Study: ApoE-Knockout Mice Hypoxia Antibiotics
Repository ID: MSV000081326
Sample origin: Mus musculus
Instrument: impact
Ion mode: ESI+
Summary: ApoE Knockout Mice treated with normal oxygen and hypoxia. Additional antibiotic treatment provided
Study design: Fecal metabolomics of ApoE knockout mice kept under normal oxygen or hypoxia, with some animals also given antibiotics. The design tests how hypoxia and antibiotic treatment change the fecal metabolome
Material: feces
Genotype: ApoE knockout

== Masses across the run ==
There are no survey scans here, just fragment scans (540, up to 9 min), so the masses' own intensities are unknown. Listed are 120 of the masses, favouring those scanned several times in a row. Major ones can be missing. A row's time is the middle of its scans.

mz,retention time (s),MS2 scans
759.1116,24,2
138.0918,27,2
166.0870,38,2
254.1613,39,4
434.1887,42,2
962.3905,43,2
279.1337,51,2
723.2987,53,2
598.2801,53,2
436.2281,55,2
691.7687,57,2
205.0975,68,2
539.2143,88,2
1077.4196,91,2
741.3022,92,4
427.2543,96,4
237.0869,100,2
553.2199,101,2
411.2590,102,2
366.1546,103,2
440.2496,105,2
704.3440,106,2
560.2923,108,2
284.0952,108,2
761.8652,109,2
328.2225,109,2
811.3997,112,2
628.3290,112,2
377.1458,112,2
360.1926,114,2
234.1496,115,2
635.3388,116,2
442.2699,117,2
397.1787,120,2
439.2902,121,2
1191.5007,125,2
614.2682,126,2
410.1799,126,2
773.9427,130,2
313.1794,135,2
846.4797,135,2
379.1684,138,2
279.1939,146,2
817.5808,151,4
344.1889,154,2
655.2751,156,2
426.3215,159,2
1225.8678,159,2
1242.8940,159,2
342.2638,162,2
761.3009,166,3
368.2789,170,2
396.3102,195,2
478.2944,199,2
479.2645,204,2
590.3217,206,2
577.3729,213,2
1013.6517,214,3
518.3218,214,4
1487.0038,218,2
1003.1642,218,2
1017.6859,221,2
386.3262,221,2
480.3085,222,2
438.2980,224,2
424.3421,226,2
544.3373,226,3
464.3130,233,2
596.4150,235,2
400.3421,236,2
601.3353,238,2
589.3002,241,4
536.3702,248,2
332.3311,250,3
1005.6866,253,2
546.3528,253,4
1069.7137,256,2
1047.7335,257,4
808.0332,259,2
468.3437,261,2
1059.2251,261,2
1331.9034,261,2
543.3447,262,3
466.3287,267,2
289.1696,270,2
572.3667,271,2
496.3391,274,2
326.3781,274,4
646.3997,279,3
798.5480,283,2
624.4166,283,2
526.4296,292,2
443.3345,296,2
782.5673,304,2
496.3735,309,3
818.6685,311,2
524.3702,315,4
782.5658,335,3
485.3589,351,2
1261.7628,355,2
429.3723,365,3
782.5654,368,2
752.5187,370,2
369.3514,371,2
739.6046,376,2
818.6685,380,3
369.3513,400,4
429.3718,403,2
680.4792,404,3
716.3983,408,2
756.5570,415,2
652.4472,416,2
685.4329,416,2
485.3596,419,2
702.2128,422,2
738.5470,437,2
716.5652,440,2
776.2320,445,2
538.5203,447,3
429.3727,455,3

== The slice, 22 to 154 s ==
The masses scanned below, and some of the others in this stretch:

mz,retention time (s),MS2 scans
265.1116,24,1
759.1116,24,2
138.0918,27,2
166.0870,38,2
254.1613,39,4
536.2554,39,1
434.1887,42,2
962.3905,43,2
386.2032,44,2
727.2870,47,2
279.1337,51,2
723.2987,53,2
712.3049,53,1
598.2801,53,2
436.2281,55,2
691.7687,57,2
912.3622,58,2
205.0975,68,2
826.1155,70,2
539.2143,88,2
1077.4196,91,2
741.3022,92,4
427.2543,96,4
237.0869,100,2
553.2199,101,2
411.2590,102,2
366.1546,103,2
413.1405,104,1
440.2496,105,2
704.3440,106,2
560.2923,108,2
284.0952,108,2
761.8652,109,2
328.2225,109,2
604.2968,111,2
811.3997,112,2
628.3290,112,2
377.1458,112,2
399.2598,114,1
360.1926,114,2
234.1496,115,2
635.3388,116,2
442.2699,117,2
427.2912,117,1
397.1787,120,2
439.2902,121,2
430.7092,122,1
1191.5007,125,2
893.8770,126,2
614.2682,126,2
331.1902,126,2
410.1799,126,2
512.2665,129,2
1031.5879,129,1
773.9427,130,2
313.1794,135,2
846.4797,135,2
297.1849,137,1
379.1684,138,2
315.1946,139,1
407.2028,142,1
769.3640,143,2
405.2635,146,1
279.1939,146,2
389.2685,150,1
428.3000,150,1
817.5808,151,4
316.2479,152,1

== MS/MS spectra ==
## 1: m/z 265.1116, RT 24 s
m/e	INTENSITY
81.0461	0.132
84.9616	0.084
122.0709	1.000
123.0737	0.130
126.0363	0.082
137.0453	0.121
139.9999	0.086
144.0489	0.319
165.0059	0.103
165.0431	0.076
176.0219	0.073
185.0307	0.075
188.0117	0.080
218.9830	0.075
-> Composition C12H17N4OS+; not identified further. Likely class: Diazines.
Peaks: 122.0709: C6H8N3+; 126.0363: C6H8NS+; 137.0453: C5H5N4O+; 144.0489: C6H10NOS+

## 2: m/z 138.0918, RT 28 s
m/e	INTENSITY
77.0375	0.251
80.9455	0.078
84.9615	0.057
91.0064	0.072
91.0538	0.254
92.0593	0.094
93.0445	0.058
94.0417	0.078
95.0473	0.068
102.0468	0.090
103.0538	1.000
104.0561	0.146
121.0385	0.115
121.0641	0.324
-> Tentative composition C8H12NO+. This ion alone may not settle the call.
Peaks: 77.0375: C6H5+ (C2H7NO lost); 91.0538: C7H7+ (CH5NO lost); 103.0538: C8H7+ (H2O + NH3 lost); 121.0641: C8H9O+ (NH3 lost)

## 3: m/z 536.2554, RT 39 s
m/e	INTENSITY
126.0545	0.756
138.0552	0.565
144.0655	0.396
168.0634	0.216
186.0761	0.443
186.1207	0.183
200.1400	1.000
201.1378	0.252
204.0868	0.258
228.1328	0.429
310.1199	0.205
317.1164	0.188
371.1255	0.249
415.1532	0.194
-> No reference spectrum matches. No formula scored well. Small ions: 144.0655 C6H10NO3+.

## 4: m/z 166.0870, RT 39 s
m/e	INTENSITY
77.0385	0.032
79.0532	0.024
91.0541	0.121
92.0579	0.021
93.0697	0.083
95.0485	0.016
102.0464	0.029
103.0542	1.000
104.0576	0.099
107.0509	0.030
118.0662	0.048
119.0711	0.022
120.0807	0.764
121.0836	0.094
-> [M+H]+, C9H11NO2, NC(Cc1ccccc1)C(=O)O, Phenylalanine [level 2]. Class: Carboxylic acids and derivatives.
Peaks: 79.0532: C6H7+ (*c1ccccc1); 91.0541: C7H7+ benzyl/tropylium; 93.0697: C7H9+ (*Cc1ccccc1); 103.0542: C8H7+ (CH5NO2 lost); 120.0807: C8H10N+ phenylalanine immonium

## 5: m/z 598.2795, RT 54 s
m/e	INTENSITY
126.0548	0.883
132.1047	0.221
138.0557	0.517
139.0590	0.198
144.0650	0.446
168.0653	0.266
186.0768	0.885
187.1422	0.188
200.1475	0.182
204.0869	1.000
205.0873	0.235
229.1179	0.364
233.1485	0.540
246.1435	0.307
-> Ion C24H44N3O14+, likely [M+H]+ of C24H43N3O14; structure open. Likely class: Organooxygen compounds.
Peaks: 126.0548: C6H8NO2+; 138.0557: C7H8NO2+; 144.0650: C6H10NO3+; 168.0653: C8H10NO3+; 186.0768: C8H12NO4+; 204.0869: C8H14NO5+; 229.1179: C10H17N2O4+; 233.1485: C10H21N2O4+; 246.1435: C10H20N3O4+
Candidates for C24H43N3O14 [M+H]+, with the chance of each: CCC(C)C(NC(=O)C(N)C(C)OC1OC(CO)C(O)C(OC2OC(CO)C(O)C(O)C2O)C1NC(C)=O)C(=O)O (in silico) (0.08); CC(=O)NC1C(OC(C)C(N)C(=O)NC(CC(C)C)C(=O)O)OC(CO)C(O)C1OC1OC(CO)C(O)C(O)C1O (in silico) (0.04); other (0.88)

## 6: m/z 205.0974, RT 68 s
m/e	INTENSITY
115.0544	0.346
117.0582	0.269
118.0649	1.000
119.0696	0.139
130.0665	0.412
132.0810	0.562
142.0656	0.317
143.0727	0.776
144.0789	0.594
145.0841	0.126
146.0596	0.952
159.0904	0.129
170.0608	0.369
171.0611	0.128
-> Tentative: Tryptophan (C11H12N2O2, [M+H]+), NC(Cc1c[nH]c2ccccc12)C(=O)O, or a close isomer.
Peaks: 115.0544: C9H7+ (C2H6N2O2 lost); 117.0582: C8H7N+•; 118.0649: C8H8N+ (C3H5NO2 lost); 132.0810: C9H10N+ (C2H3NO2 lost); 142.0656: C10H8N+ (CH5NO2 lost); 143.0727: C10H9N+•; 146.0596: C9H8NO+ (C2H5NO lost); 170.0608: C11H8NO+ (H2O + NH3 lost)

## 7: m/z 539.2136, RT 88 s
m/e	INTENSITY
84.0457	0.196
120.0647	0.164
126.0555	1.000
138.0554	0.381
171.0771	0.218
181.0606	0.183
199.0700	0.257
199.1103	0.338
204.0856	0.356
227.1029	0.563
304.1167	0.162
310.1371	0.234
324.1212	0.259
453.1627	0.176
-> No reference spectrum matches. No formula scored well. Small ions: 120.0647 C4H10NO3+, 84.0457 C4H6NO+. Often a marker: 84.0457 (glutamate or glutamine fragment); isomers are possible.

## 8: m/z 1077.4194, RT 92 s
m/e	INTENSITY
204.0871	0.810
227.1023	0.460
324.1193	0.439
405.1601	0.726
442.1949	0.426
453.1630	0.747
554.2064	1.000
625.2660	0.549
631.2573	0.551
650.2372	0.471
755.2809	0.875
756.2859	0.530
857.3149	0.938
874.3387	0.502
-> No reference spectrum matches. No formula scored well. Precursor loses C8H13NO5 to 874.3387.

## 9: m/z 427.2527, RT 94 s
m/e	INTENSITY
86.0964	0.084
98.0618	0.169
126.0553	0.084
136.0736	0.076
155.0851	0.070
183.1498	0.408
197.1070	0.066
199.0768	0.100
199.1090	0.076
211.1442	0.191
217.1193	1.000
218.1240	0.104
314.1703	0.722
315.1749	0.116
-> Ion C20H35N4O6+, likely [M+H]+ of C20H34N4O6; structure open. Likely class: Polypeptides.
Peaks: 86.0964: C5H12N+; 126.0553: C6H8NO2+; 155.0851: C12H11+; 183.1498: C10H19N2O+; 197.1070: C13H13N2+; 199.0768: C13H11O2+; 199.1090: C9H15N2O3+; 211.1442: C11H19N2O2+; 217.1193: C9H17N2O4+; 314.1703: C14H24N3O5+
Candidates for C20H34N4O6 [M+H]+, with the chance of each: CC(C)CC(N)C(=O)N1CCCC1C(=O)N1CCCC1C(=O)NC(C(=O)O)C(C)O (in silico) (0.12); CCC(C)C(N)C(=O)N1CCCC1C(=O)N1CCCC1C(=O)NC(C(=O)O)C(C)O (in silico) (0.08); other (0.80)

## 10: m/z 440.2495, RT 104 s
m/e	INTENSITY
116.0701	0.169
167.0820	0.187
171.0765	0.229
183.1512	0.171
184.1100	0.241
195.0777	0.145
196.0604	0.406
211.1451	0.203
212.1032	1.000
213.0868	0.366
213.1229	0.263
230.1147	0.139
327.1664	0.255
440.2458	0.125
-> Ion C20H34N5O6+, likely [M+H]+ of C20H33N5O6; structure open.
Peaks: 116.0701: C5H10NO2+; 167.0820: C8H11N2O2+; 171.0765: C7H11N2O3+; 195.0777: C9H11N2O3+; 196.0604: C9H10NO4+; 211.1451: C11H19N2O2+; 212.1032: C9H14N3O3+; 213.0868: C9H13N2O4+; 213.1229: C10H17N2O3+; 230.1147: C9H16N3O4+; 327.1664: C14H23N4O5+; 440.2458: C20H34N5O6+ (precursor)
Candidates for C20H33N5O6 [M+H]+, with the chance of each: CCC(C)C(N)C(=O)N1CCCC1C(=O)NC(CC(N)=O)C(=O)N1CCCC1C(=O)O (in silico) (0.07); CC(C)CC(N)C(=O)N1CCCC1C(=O)NC(CC(N)=O)C(=O)N1CCCC1C(=O)O (in silico) (0.05); other (0.88)

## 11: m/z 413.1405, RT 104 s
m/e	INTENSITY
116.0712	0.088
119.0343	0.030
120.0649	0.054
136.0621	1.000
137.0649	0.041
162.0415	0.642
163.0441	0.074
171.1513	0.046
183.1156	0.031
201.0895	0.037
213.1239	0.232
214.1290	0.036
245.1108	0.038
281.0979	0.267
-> Formula C15H20N6O8, ion [M+H]+. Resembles N6-Threonylcarbamoyladenosine (CC(O)C(NC(=O)Nc1ncnc2c1ncn2C1OC(CO)C(O)C1O)C(=O)O) but not peak for peak; possibly an isomer. Class: Purine nucleosides.
Peaks: 120.0649: C4H10NO3+; 136.0621: C5H6N5+; 162.0415: C6H4N5O+

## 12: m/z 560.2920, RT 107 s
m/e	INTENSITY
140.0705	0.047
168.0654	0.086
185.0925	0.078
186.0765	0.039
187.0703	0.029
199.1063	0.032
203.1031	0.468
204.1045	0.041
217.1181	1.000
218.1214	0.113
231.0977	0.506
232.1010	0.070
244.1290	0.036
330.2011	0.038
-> Ion C24H42N5O10+, likely [M+H]+ of C24H41N5O10; structure open. Likely class: Polypeptides.
Peaks: 140.0705: C7H10NO2+; 168.0654: C8H10NO3+; 185.0925: C8H13N2O3+; 203.1031: C8H15N2O4+; 217.1181: C9H17N2O4+; 231.0977: C9H15N2O5+
Candidates for C24H41N5O10 [M+H]+, with the chance of each: CCC(C)C(NC(=O)C(CCC(=O)O)NC(=O)C(N)C(C)O)C(=O)N1CCCC1C(=O)NC(C(=O)O)C(C)O (in silico) (0.12); CC(C)CC(NC(=O)C(CCC(=O)O)NC(=O)C(N)C(C)O)C(=O)N1CCCC1C(=O)NC(C(=O)O)C(C)O (in silico) (0.07); other (0.81)

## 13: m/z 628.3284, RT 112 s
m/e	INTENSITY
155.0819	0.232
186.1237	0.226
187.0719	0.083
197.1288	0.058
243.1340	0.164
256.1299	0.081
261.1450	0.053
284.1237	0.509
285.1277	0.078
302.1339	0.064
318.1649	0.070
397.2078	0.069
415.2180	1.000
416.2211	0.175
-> Ion C27H46N7O10+, likely [M+H]+ of C27H45N7O10; structure open.
Peaks: 155.0819: C7H11N2O2+; 186.1237: C8H16N3O2+; 197.1288: C10H17N2O2+; 302.1339: C12H20N3O6+
Candidates for C27H45N7O10 [M+H]+, with the chance of each: CCC(C)C(NC(=O)C(CCC(=O)O)NC(=O)CNC(=O)C1CCCN1C(=O)C(NC(=O)C(N)CC(N)=O)C(C)C)C(=O)O (in silico) (0.08); CC(C)CC(NC(=O)C(CCC(=O)O)NC(=O)CNC(=O)C1CCCN1C(=O)C(NC(=O)C(N)CC(N)=O)C(C)C)C(=O)O (in silico) (0.03); other (0.89)

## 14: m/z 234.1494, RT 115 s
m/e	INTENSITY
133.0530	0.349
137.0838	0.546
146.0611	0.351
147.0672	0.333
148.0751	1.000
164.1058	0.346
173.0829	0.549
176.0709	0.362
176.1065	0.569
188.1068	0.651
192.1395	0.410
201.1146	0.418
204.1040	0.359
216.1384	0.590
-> Tentative composition C14H20NO2+.
Peaks: 133.0530: C8H7NO+•; 137.0838: C8H11NO+•; 146.0611: C9H8NO+ (C5H12O lost); 147.0672: C9H9NO+•; 148.0751: C9H10NO+ (C5H10O lost); 173.0829: C11H11NO+•; 176.0709: C10H10NO2+ (C4H10 lost); 176.1065: C11H14NO+ (C3H6O lost); 188.1068: C12H14NO+ (C2H6O lost); 192.1395: C12H18NO+ (C2H2O lost); 201.1146: C13H15NO+•; 216.1384: C14H18NO+ (H2O lost)

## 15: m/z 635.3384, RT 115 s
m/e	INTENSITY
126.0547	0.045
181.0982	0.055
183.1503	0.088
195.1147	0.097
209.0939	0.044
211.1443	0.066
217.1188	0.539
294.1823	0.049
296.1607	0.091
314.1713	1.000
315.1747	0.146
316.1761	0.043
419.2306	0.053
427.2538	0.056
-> Ion C30H47N6O9+, likely [M+H]+ of C30H46N6O9; structure open. Likely class: Polypeptides.
Peaks: 126.0547: C6H8NO2+; 181.0982: C9H13N2O2+; 183.1503: C10H19N2O+; 209.0939: C10H13N2O3+; 211.1443: C11H19N2O2+; 294.1823: C15H24N3O3+; 296.1607: C14H22N3O4+; 314.1713: C14H24N3O5+
Candidates for C30H46N6O9 [M+H]+, with the chance of each: CC(C)CC(NC(=O)C1CCCN1C(=O)C1CCC(=O)N1)C(=O)N1CCCC1C(=O)N1CCCC1C(=O)NC(C(=O)O)C(C)O (in silico) (0.13); CCC(C)C(NC(=O)C1CCCN1C(=O)C1CCC(=O)N1)C(=O)N1CCCC1C(=O)N1CCCC1C(=O)NC(C(=O)O)C(C)O (in silico) (0.03); other (0.84)

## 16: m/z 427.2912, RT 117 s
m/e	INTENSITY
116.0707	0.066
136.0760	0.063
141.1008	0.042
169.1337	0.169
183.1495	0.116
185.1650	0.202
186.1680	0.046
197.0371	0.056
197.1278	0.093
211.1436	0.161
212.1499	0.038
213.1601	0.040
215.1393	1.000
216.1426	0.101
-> Ion C21H39N4O5+, likely [M+H]+ of C21H38N4O5; structure open.
Peaks: 116.0707: C5H10NO2+; 136.0760: C8H10NO+; 169.1337: C9H17N2O+; 183.1495: C10H19N2O+; 185.1650: C10H21N2O+; 197.1278: C10H17N2O2+; 211.1436: C11H19N2O2+; 215.1393: C10H19N2O3+

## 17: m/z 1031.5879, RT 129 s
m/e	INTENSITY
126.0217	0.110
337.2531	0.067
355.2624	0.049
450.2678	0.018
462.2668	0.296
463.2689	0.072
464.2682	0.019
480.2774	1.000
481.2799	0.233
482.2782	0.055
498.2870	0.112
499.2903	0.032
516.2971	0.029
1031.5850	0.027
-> Composition C52H91N2O14S2+; not identified further. Likely class: Steroids and steroid derivatives.
Peaks: 126.0217: C2H8NO3S+; 355.2624: C24H35O2+; 1031.5850: C52H91N2O14S2+ (precursor)

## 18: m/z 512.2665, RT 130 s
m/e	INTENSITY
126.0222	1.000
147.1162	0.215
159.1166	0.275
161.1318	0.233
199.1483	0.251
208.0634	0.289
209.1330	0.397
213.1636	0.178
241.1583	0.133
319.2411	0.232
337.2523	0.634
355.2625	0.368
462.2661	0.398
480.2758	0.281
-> Composition C26H42NO7S+; not identified further.
Peaks: 126.0222: C2H8NO3S+; 147.1162: C11H15+; 159.1166: C12H15+; 161.1318: C12H17+; 199.1483: C15H19+; 208.0634: C7H14NO4S+; 209.1330: C16H17+; 213.1636: C16H21+; 241.1583: C17H21O+; 319.2411: C24H31+; 337.2523: C24H33O+; 355.2625: C24H35O2+

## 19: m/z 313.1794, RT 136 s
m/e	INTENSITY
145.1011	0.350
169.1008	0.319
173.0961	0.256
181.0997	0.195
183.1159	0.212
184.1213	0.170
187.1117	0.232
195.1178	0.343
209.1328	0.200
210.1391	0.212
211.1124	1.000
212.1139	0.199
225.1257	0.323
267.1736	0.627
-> Composition C20H25O3+; not identified further.
Peaks: 145.1011: C11H13+; 169.1008: C13H13+; 173.0961: C12H13O+; 183.1159: C14H15+; 187.1117: C13H15O+; 195.1178: C15H15+; 209.1328: C16H17+; 210.1391: C16H18+•; 211.1124: C15H15O+; 267.1736: C19H23O+ (CH2O2 lost)

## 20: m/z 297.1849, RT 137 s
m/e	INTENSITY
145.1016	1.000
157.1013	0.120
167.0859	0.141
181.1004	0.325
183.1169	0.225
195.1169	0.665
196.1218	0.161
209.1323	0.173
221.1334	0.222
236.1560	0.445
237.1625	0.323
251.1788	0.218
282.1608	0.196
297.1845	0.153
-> Composition C20H25O2+; not identified further.
Peaks: 145.1016: C11H13+; 157.1013: C12H13+; 167.0859: C13H11+; 181.1004: C14H13+; 183.1169: C14H15+; 195.1169: C15H15+; 209.1323: C16H17+ (C4H8O2 lost); 221.1334: C17H17+ (C3H8O2 lost); 236.1560: C18H20+•; 237.1625: C18H21+ (C2H4O2 lost); 251.1788: C19H23+ (CH2O2 lost); 282.1608: C19H22O2+•; 297.1845: C20H25O2+ (precursor)

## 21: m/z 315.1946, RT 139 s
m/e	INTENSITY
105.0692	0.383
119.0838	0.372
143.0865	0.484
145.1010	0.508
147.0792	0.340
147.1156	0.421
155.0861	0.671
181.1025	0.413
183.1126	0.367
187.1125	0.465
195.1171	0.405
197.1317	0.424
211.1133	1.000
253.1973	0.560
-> Composition C20H27O3+; not identified further.
Peaks: 105.0692: C8H9+; 143.0865: C11H11+; 145.1010: C11H13+; 155.0861: C12H11+; 181.1025: C14H13+; 187.1125: C13H15O+; 195.1171: C15H15+; 197.1317: C15H17+; 211.1133: C15H15O+; 253.1973: C19H25+ (CH2O3 lost)
Candidates for C20H28O4 [M+H-H2O]+, with the chance of each: Hawaiinolide C, C=CC1C(=C)CCC2C1CC1OC(=O)C3(C)C(O)CCC2(C)C13O (0.20); other (0.80)

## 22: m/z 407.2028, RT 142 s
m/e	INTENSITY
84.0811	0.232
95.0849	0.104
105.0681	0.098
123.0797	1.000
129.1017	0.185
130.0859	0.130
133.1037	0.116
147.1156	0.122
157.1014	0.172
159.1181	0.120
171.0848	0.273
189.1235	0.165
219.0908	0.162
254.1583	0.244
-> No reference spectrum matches. No formula scored well. Small ions: 159.1181 C12H15+, 157.1014 C12H13+, 84.0811 C5H10N+. Often a marker: 84.0811 (lysine or pipecolate immonium); isomers are possible.

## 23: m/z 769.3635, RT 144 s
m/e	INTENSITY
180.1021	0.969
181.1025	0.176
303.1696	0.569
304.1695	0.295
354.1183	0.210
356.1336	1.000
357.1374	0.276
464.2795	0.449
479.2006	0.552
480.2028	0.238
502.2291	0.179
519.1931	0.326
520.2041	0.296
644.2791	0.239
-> Tentative composition C39H53N4O12+. Likely class: Tetrapyrroles and derivatives.
Peaks: 180.1021: C10H14NO2+; 303.1696: C17H23N2O3+; 304.1695: C21H22NO+; 354.1183: C16H20NO8+; 356.1336: C16H22NO8+; 502.2291: C23H36NO11+; 519.1931: C20H31N4O12+; 644.2791: C32H42N3O11+

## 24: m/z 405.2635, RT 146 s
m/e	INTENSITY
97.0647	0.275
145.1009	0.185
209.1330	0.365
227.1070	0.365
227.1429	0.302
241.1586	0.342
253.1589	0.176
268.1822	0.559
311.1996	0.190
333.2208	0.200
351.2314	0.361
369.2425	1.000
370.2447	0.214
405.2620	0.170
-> Composition C24H37O5+; not identified further. Likely class: Steroids and steroid derivatives. May be an in-source fragment.
Peaks: 97.0647: C6H9O+; 145.1009: C11H13+; 209.1330: C16H17+; 227.1429: C16H19O+; 241.1586: C17H21O+; 268.1822: C19H24O+•; 311.1996: C21H27O2+; 333.2208: C24H29O+; 351.2314: C24H31O2+ (3 H2O lost); 369.2425: C24H33O3+ (2 H2O lost); 405.2620: C24H37O5+ (precursor)

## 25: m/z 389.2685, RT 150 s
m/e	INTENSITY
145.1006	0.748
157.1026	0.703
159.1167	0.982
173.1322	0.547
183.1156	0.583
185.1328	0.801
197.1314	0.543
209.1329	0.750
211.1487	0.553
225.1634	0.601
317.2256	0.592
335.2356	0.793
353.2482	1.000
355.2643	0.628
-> Composition C24H37O4+; not identified further. Likely class: Steroids and steroid derivatives.
Peaks: 145.1006: C11H13+; 159.1167: C12H15+; 173.1322: C13H17+; 183.1156: C14H15+; 185.1328: C14H17+; 197.1314: C15H17+; 209.1329: C16H17+; 211.1487: C16H19+; 225.1634: C17H21+; 317.2256: C24H29+; 335.2356: C24H31O+ (3 H2O lost); 353.2482: C24H33O2+ (2 H2O lost)

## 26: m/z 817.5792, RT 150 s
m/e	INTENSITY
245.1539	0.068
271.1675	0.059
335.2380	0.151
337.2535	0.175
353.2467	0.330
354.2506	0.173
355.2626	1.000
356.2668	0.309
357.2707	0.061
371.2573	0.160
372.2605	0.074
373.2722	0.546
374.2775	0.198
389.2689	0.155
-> Composition C48H81O10+; not identified further. Likely class: Steroids and steroid derivatives.
Peaks: 245.1539: C16H21O2+; 271.1675: C18H23O2+; 335.2380: C24H31O+; 337.2535: C24H33O+; 353.2467: C24H33O2+; 355.2626: C24H35O2+; 371.2573: C24H35O3+; 373.2722: C24H37O3+; 389.2689: C24H37O4+

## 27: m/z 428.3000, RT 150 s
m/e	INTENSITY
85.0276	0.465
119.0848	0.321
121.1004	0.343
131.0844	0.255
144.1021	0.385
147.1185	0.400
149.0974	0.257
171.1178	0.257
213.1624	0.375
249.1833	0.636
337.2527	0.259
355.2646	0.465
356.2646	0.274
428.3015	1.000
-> Lipid: CAR 16:2;O2 (C23H41NO6, [M+H]+).
Peaks: 85.0276: C4H5O2+; 119.0848: C9H11+; 121.1004: C9H13+; 144.1021: C7H14NO2+; 149.0974: C10H13O+; 171.1178: C13H15+; 213.1624: C16H21+; 249.1833: C16H25O2+; 428.3015: C23H42NO6+ (precursor)

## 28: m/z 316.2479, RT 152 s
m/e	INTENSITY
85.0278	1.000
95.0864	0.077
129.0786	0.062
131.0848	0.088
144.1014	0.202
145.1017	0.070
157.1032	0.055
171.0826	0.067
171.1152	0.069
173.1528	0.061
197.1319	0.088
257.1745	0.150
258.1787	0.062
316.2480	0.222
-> [M+H]+ of CAR 10:0, C17H33NO4 (rule-based lipid annotation).
Peaks: 85.0278: C4H5O2+; 95.0864: C7H11+; 131.0848: C10H11+; 144.1014: C7H14NO2+; 145.1017: C11H13+; 173.1528: C10H21O2+; 257.1745: C14H25O4+ (C3H9N lost); 316.2480: C17H34NO4+ (precursor)

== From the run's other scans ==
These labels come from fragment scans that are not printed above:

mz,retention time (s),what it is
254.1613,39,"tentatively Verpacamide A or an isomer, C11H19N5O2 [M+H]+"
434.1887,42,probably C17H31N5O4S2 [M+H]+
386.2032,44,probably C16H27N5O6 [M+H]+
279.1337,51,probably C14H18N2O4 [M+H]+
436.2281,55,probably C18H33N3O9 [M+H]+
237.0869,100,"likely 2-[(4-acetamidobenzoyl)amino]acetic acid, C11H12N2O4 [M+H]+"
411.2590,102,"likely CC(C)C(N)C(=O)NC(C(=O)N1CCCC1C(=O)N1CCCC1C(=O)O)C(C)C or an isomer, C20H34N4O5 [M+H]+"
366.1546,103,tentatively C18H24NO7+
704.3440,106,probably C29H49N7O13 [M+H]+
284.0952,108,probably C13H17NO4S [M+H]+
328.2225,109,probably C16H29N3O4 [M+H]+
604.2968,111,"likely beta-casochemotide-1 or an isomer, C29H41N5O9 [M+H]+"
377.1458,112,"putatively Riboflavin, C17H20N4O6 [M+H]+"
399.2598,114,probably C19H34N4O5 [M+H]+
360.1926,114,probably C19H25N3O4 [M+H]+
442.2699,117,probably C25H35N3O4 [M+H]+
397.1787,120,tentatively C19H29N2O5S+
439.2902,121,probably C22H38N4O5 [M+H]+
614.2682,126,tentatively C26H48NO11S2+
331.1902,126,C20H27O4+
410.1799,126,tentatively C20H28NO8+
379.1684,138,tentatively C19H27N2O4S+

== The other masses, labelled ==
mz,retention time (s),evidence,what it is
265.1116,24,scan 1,C12H17N4OS+
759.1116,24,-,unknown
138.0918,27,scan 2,tentatively C8H12NO+
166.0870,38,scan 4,"putatively Phenylalanine, C9H11NO2 [M+H]+"
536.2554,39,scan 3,unknown
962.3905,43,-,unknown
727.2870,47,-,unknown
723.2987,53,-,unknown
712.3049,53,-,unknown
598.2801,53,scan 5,probably C24H43N3O14 [M+H]+
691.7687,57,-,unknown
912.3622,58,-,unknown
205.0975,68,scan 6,"tentatively Tryptophan or an isomer, C11H12N2O2 [M+H]+"
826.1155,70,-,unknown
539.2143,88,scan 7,unknown
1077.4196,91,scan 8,unknown
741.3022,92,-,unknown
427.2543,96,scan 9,probably C20H34N4O6 [M+H]+
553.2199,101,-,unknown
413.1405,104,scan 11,"tentatively N6-Threonylcarbamoyladenosine or an isomer, C15H20N6O8 [M+H]+"
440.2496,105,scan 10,probably C20H33N5O6 [M+H]+
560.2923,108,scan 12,probably C24H41N5O10 [M+H]+
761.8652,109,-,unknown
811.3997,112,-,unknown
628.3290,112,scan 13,probably C27H45N7O10 [M+H]+
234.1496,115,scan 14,tentatively C14H20NO2+
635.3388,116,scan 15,probably C30H46N6O9 [M+H]+
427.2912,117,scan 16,probably C21H38N4O5 [M+H]+
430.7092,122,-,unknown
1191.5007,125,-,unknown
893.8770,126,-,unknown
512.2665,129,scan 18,C26H42NO7S+
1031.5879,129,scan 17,C52H91N2O14S2+
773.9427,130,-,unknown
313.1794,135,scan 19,C20H25O3+
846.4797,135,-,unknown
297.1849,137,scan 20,C20H25O2+
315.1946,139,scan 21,C20H27O3+
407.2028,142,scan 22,unknown
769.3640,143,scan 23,tentatively C39H53N4O12+
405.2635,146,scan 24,C24H37O5+
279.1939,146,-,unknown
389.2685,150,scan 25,C24H37O4+
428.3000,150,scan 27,"CAR 16:2;O2, C23H41NO6 [M+H]+"
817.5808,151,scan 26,C48H81O10+
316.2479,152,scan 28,"CAR 10:0, C17H33NO4 [M+H]+"